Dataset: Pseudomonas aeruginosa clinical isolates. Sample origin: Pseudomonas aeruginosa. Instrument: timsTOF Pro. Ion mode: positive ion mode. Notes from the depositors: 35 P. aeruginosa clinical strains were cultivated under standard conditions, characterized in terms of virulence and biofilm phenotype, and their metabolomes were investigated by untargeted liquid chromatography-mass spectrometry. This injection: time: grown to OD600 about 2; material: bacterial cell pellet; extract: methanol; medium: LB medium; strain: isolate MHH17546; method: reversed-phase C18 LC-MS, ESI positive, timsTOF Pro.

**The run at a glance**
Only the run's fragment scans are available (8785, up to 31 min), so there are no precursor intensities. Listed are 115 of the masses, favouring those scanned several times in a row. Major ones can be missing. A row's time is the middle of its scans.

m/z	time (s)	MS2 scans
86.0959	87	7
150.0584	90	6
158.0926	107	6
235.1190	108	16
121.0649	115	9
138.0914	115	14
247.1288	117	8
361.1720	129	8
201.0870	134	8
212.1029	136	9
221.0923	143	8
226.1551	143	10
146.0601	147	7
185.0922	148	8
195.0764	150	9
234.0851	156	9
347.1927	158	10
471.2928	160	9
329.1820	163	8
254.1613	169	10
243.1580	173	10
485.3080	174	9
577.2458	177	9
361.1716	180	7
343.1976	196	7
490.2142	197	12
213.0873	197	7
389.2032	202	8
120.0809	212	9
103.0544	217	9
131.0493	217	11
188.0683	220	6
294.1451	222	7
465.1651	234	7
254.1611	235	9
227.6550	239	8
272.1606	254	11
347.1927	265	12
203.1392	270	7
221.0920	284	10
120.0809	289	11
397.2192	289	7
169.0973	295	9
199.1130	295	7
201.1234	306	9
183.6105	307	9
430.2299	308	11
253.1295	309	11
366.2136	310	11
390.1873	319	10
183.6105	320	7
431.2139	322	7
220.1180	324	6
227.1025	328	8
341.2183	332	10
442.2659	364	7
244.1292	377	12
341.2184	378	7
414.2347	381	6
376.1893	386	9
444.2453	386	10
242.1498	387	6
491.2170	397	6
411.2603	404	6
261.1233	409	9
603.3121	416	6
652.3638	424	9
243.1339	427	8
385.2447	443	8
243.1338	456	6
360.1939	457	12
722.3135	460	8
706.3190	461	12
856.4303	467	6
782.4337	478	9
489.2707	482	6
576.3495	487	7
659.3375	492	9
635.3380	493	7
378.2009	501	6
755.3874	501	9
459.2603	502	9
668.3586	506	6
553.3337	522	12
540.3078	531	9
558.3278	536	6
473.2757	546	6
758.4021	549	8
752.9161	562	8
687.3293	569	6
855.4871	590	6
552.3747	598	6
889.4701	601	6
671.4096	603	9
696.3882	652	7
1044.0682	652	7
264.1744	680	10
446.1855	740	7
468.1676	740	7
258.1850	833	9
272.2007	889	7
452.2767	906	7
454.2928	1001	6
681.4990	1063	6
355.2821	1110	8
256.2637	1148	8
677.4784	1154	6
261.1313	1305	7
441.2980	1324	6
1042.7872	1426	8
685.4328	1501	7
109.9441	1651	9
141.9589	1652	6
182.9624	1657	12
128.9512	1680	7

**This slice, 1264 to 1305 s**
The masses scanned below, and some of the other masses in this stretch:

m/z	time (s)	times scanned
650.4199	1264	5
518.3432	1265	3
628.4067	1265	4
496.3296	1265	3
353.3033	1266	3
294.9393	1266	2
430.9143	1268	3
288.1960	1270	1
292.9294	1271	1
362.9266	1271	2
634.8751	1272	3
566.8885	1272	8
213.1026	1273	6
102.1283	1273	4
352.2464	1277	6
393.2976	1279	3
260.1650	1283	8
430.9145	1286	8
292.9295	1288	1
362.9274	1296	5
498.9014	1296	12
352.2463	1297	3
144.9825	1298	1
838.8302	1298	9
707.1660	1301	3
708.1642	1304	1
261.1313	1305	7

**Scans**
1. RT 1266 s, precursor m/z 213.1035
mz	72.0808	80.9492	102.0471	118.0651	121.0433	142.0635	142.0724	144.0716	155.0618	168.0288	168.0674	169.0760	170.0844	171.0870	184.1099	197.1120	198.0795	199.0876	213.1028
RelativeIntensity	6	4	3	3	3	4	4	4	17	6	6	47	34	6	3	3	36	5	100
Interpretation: Low-mass fragments fit 118.0651 C8H8N+, 72.0808 C4H10N+.

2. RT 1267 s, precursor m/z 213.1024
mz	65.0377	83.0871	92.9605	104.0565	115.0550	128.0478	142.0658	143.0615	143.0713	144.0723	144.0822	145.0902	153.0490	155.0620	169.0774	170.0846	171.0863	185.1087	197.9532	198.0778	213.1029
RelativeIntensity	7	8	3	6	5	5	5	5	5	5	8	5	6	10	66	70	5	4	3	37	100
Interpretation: Ion formula C13H13N2O+; adduct and structure open. This scan alone may not settle the call.

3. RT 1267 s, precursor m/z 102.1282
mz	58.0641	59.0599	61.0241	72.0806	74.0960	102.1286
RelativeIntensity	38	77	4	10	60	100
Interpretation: Likely formula C6H15N ([M+H]+, ion C6H16N+).

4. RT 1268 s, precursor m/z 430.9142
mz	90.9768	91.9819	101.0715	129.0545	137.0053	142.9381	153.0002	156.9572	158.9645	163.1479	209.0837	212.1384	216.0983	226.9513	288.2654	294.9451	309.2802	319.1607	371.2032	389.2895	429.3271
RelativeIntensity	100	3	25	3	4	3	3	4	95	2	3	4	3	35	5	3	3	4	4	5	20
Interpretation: Reads as salt cluster ion.

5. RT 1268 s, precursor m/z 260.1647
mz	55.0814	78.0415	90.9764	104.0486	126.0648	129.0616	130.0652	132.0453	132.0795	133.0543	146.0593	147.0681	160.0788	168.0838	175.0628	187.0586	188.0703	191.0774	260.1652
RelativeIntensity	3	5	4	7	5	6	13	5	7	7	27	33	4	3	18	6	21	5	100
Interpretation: Likely 2-heptyl-3-hydroxy-4(1H)-Quinolone, CCCCCCCc1nc2ccccc2c(O)c1O (C16H21NO2, [M+H]+). Class: Quinolines and derivatives. This scan alone may not settle the call.
Candidates for C16H21NO2 [M+H]+, with the chance of each: 0.75 2-heptyl-3-hydroxy-4(1H)-Quinolone, CCCCCCCc1nc2ccccc2c(O)c1O | 0.25 not listed
Fragment ions: 260.1652 precursor | 188.0703 C11H10NO2+ (piece *CCc1nc2ccccc2c(O)c1O) | 175.0628 C10H9NO2+• | 147.0681 C9H9NO+• | 146.0593 C9H8NO+ | 132.0453 C8H6NO+ | 130.0652 C9H8N+ | 104.0486 C7H6N+

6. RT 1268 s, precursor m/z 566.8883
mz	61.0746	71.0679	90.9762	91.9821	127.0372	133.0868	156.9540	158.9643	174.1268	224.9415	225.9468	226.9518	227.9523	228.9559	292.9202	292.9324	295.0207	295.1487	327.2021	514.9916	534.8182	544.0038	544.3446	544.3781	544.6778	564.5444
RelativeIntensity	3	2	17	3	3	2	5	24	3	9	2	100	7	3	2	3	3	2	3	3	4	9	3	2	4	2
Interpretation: Reads as salt cluster ion.

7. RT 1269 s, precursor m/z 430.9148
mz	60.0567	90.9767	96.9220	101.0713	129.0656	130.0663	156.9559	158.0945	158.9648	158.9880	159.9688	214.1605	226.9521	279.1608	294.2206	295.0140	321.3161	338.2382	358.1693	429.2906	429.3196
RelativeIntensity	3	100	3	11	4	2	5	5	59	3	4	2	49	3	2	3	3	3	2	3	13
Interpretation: Reads as salt cluster ion.

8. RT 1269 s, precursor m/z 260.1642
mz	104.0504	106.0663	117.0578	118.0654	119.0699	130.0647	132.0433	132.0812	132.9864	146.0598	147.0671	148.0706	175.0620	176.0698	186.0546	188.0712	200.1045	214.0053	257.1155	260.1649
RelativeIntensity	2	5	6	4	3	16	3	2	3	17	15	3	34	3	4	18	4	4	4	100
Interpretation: [M+H]+ of C16H21NO2; best candidate, uncertain: 2-heptyl-3-hydroxy-4(1H)-Quinolone, CCCCCCCc1nc2ccccc2c(O)c1O. Class: Quinolines and derivatives.
Candidates for C16H21NO2 [M+H]+, with the chance of each: 0.68 2-heptyl-3-hydroxy-4(1H)-Quinolone, CCCCCCCc1nc2ccccc2c(O)c1O | 0.32 not listed
Fragment ions: 260.1649 precursor | 188.0712 C11H10NO2+ (C5H12 lost) | 176.0698 C10H10NO2+ (C6H12 lost) | 175.0620 C10H9NO2+• | 147.0671 C9H9NO+• | 146.0598 C9H8NO+ | 132.0812 C9H10N+ | 130.0647 C9H8N+ | 118.0654 C8H8N+ | 117.0578 C8H7N+• | 104.0504 C7H6N+

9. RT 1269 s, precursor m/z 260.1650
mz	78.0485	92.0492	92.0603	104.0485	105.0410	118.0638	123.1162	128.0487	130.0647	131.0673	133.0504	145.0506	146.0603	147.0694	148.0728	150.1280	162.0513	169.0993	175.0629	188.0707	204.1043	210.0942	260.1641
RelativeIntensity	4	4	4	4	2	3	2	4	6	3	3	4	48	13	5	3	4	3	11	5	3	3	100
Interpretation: [M+H]+ of C16H21NO2; best candidate, uncertain: 2-heptyl-3-hydroxy-4(1H)-Quinolone, CCCCCCCc1nc2ccccc2c(O)c1O. Class: Quinolines and derivatives. This scan alone may not settle the call.
Candidates for C16H21NO2 [M+H]+, with the chance of each: 0.68 2-heptyl-3-hydroxy-4(1H)-Quinolone, CCCCCCCc1nc2ccccc2c(O)c1O | 0.32 not listed
Fragment ions: 260.1641 precursor | 188.0707 C11H10NO2+ (C5H12 lost) | 175.0629 C10H9NO2+• | 150.1280 C10H16N+ | 146.0603 C9H8NO+ | 130.0647 C9H8N+ | 128.0487 C9H6N+ | 123.1162 C9H15+ | 92.0492 C6H6N+

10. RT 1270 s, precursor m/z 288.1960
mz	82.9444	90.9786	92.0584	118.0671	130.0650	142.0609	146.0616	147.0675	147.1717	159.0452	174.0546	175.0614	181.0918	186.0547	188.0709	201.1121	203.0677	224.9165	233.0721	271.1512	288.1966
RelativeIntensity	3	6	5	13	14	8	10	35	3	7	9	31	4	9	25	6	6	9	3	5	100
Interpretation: Ion formula C18H26NO2+; adduct and structure open. This scan alone may not settle the call.

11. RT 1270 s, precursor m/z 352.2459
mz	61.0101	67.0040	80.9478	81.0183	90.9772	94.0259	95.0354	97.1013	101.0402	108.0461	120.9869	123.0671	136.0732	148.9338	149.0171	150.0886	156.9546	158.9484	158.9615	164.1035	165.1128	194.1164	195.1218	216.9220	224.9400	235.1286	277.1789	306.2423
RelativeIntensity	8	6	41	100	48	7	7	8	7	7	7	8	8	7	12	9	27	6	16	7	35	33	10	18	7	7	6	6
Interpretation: Tentative composition C18H35NNaO4+. This scan alone may not settle the call.

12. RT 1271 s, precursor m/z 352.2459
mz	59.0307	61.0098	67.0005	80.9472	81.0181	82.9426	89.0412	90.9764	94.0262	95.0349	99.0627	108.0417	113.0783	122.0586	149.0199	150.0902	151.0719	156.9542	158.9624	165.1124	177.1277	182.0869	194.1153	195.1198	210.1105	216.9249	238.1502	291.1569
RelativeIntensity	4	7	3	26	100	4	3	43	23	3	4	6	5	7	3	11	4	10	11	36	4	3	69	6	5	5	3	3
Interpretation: Likely formula C18H35NO4 ([M+Na]+, ion C18H35NNaO4+). This scan alone may not settle the call.
Candidates for C18H35NO4 [M+Na]+, with the chance of each: 0.14 CCCCCCCCC1OOC(CCCCCCCC(N)=O)O1 (in silico) | 0.86 not listed
Fragment ions: 210.1105 C9H17NNaO3+ | 194.1153 C9H17NNaO2+ | 165.1124 C7H17O4+ | 122.0586 C5H9NNaO+ | 108.0417 C4H7NNaO+ | 94.0262 C3H5NNaO+

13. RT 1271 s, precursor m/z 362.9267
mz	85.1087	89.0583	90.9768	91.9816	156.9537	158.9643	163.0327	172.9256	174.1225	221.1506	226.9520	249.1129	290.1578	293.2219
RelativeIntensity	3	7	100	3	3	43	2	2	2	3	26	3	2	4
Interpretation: Reads as salt cluster ion.

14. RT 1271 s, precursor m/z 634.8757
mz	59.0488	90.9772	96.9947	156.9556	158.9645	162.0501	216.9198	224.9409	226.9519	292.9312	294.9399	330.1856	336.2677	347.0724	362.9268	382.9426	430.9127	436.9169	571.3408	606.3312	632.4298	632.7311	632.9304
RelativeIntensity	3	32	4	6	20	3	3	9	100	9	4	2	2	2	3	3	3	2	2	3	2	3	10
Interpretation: Reads as salt cluster ion.

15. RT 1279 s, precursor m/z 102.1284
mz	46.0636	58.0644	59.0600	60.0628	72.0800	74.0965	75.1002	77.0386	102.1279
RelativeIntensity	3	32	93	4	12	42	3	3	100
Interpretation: Precursor loses C2H4 to 74.0965. Low-mass fragments fit 74.0965 C4H12N+.

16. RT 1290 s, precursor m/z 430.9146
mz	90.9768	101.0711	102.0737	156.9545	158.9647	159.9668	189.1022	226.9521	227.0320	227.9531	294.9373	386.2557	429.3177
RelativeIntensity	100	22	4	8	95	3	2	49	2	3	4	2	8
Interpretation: Reads as salt cluster ion.

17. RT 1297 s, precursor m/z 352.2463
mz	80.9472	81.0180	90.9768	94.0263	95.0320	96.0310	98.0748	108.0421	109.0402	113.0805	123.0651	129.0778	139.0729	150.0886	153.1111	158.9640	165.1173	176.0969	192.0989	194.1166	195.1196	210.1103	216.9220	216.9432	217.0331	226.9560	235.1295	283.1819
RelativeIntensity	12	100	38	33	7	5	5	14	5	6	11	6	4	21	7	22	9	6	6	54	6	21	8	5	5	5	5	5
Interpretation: Tentative composition C18H35NNaO4+. This scan alone may not settle the call.
Candidates for C18H35NO4 [M+Na]+, with the chance of each: 0.11 CCCCCCCCC1OOC(CCCCCCCC(N)=O)O1 (in silico) | 0.89 not listed
Fragment ions: 210.1103 C9H17NNaO3+ | 192.0989 C9H15NNaO2+ | 150.0886 C7H13NNaO+ | 139.0729 C6H12NaO2+ | 123.0651 C4H11O4+ | 108.0421 C4H7NNaO+ | 94.0263 C3H5NNaO+

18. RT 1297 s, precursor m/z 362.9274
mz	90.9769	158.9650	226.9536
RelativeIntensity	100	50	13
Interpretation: Reads as salt cluster ion.

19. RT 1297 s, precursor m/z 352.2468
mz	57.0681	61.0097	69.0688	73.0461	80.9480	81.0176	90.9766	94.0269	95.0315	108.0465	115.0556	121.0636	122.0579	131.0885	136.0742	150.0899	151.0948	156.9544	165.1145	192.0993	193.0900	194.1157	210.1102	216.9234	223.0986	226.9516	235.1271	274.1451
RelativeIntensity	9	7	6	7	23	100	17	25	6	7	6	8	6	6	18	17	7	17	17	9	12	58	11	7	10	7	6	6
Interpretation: Tentative composition C18H35NNaO4+. This scan alone may not settle the call.
Candidates for C18H35NO4 [M+Na]+, with the chance of each: 0.11 CCCCCCCCC1OOC(CCCCCCCC(N)=O)O1 (in silico) | 0.89 not listed
Fragment ions: 210.1102 C9H17NNaO3+ | 194.1157 C9H17NNaO2+ | 192.0993 C9H15NNaO2+ | 165.1145 C10H15NO+• | 150.0899 C7H13NNaO+ | 136.0742 C6H11NNaO+ | 122.0579 C5H9NNaO+ | 94.0269 C3H5NNaO+

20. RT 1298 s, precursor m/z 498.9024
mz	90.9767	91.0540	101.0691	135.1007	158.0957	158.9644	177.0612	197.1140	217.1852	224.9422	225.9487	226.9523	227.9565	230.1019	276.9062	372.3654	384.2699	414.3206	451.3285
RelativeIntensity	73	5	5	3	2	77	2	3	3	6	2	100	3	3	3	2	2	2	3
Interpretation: Reads as salt cluster ion.

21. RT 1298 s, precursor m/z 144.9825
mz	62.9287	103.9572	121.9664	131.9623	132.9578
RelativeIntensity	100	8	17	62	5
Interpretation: Reads as inorganic or metal-containing ion.

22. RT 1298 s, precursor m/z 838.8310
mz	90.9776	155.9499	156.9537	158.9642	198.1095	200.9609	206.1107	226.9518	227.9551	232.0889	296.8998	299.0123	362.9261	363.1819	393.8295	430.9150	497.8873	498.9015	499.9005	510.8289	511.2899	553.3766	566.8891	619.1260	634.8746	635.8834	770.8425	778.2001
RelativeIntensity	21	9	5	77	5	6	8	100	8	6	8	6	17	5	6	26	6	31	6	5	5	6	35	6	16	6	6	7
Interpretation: Probably not a sample metabolite as such: salt cluster ion, C9H16O25P2Na11+.

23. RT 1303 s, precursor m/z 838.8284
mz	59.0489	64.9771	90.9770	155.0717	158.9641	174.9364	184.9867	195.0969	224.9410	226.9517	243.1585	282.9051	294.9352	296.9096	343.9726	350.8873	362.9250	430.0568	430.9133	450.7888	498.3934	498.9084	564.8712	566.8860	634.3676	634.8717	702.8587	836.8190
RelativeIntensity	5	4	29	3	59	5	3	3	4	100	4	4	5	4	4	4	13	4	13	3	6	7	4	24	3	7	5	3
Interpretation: Probably not a sample metabolite as such: salt cluster ion, C9H16O25P2Na11+.

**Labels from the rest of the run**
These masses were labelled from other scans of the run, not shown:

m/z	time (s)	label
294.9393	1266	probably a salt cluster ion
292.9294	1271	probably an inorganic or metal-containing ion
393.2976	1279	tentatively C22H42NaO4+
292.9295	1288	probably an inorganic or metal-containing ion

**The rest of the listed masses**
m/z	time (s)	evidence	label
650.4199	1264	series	likely an ethoxylated polymer, in a series with steps of C2H4O
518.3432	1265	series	likely an ethoxylated polymer, in a series with steps of C2H4O
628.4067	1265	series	likely an ethoxylated polymer, in a series with steps of C2H4O
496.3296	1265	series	likely an ethoxylated polymer, in a series with steps of C2H4O
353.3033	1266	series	likely an ethoxylated polymer, in a series with steps of C2H4O
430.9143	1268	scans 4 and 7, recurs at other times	probably a salt cluster ion (perhaps background, or a peak's tail)
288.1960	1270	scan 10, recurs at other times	probably C18H26NO2+ (perhaps background, or a peak's tail)
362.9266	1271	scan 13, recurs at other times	probably a salt cluster ion (perhaps background, or a peak's tail)
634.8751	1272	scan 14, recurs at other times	probably a salt cluster ion (perhaps background, or a peak's tail)
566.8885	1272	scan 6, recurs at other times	probably a salt cluster ion (perhaps background, or a peak's tail)
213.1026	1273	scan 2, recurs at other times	probably C13H13N2O+ (perhaps background, or a peak's tail)
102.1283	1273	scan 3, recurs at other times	probably C6H15N [M+H]+ (perhaps background, or a peak's tail)
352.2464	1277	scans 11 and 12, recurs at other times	probably C18H35NO4 [M+Na]+ (perhaps background, or a peak's tail)
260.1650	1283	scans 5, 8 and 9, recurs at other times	likely 2-heptyl-3-hydroxy-4(1H)-Quinolone, C16H21NO2 [M+H]+ (perhaps background, or a peak's tail)
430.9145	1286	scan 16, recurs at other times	probably a salt cluster ion (perhaps background, or a peak's tail)
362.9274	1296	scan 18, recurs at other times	probably a salt cluster ion (perhaps background, or a peak's tail)
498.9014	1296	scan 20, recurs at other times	probably a salt cluster ion (perhaps background, or a peak's tail)
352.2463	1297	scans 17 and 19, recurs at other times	tentatively C18H35NNaO4+ (perhaps background, or a peak's tail)
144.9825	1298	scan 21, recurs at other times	probably an inorganic or metal-containing ion (perhaps background, or a peak's tail)
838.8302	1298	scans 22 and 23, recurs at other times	probably a salt cluster ion (perhaps background, or a peak's tail)
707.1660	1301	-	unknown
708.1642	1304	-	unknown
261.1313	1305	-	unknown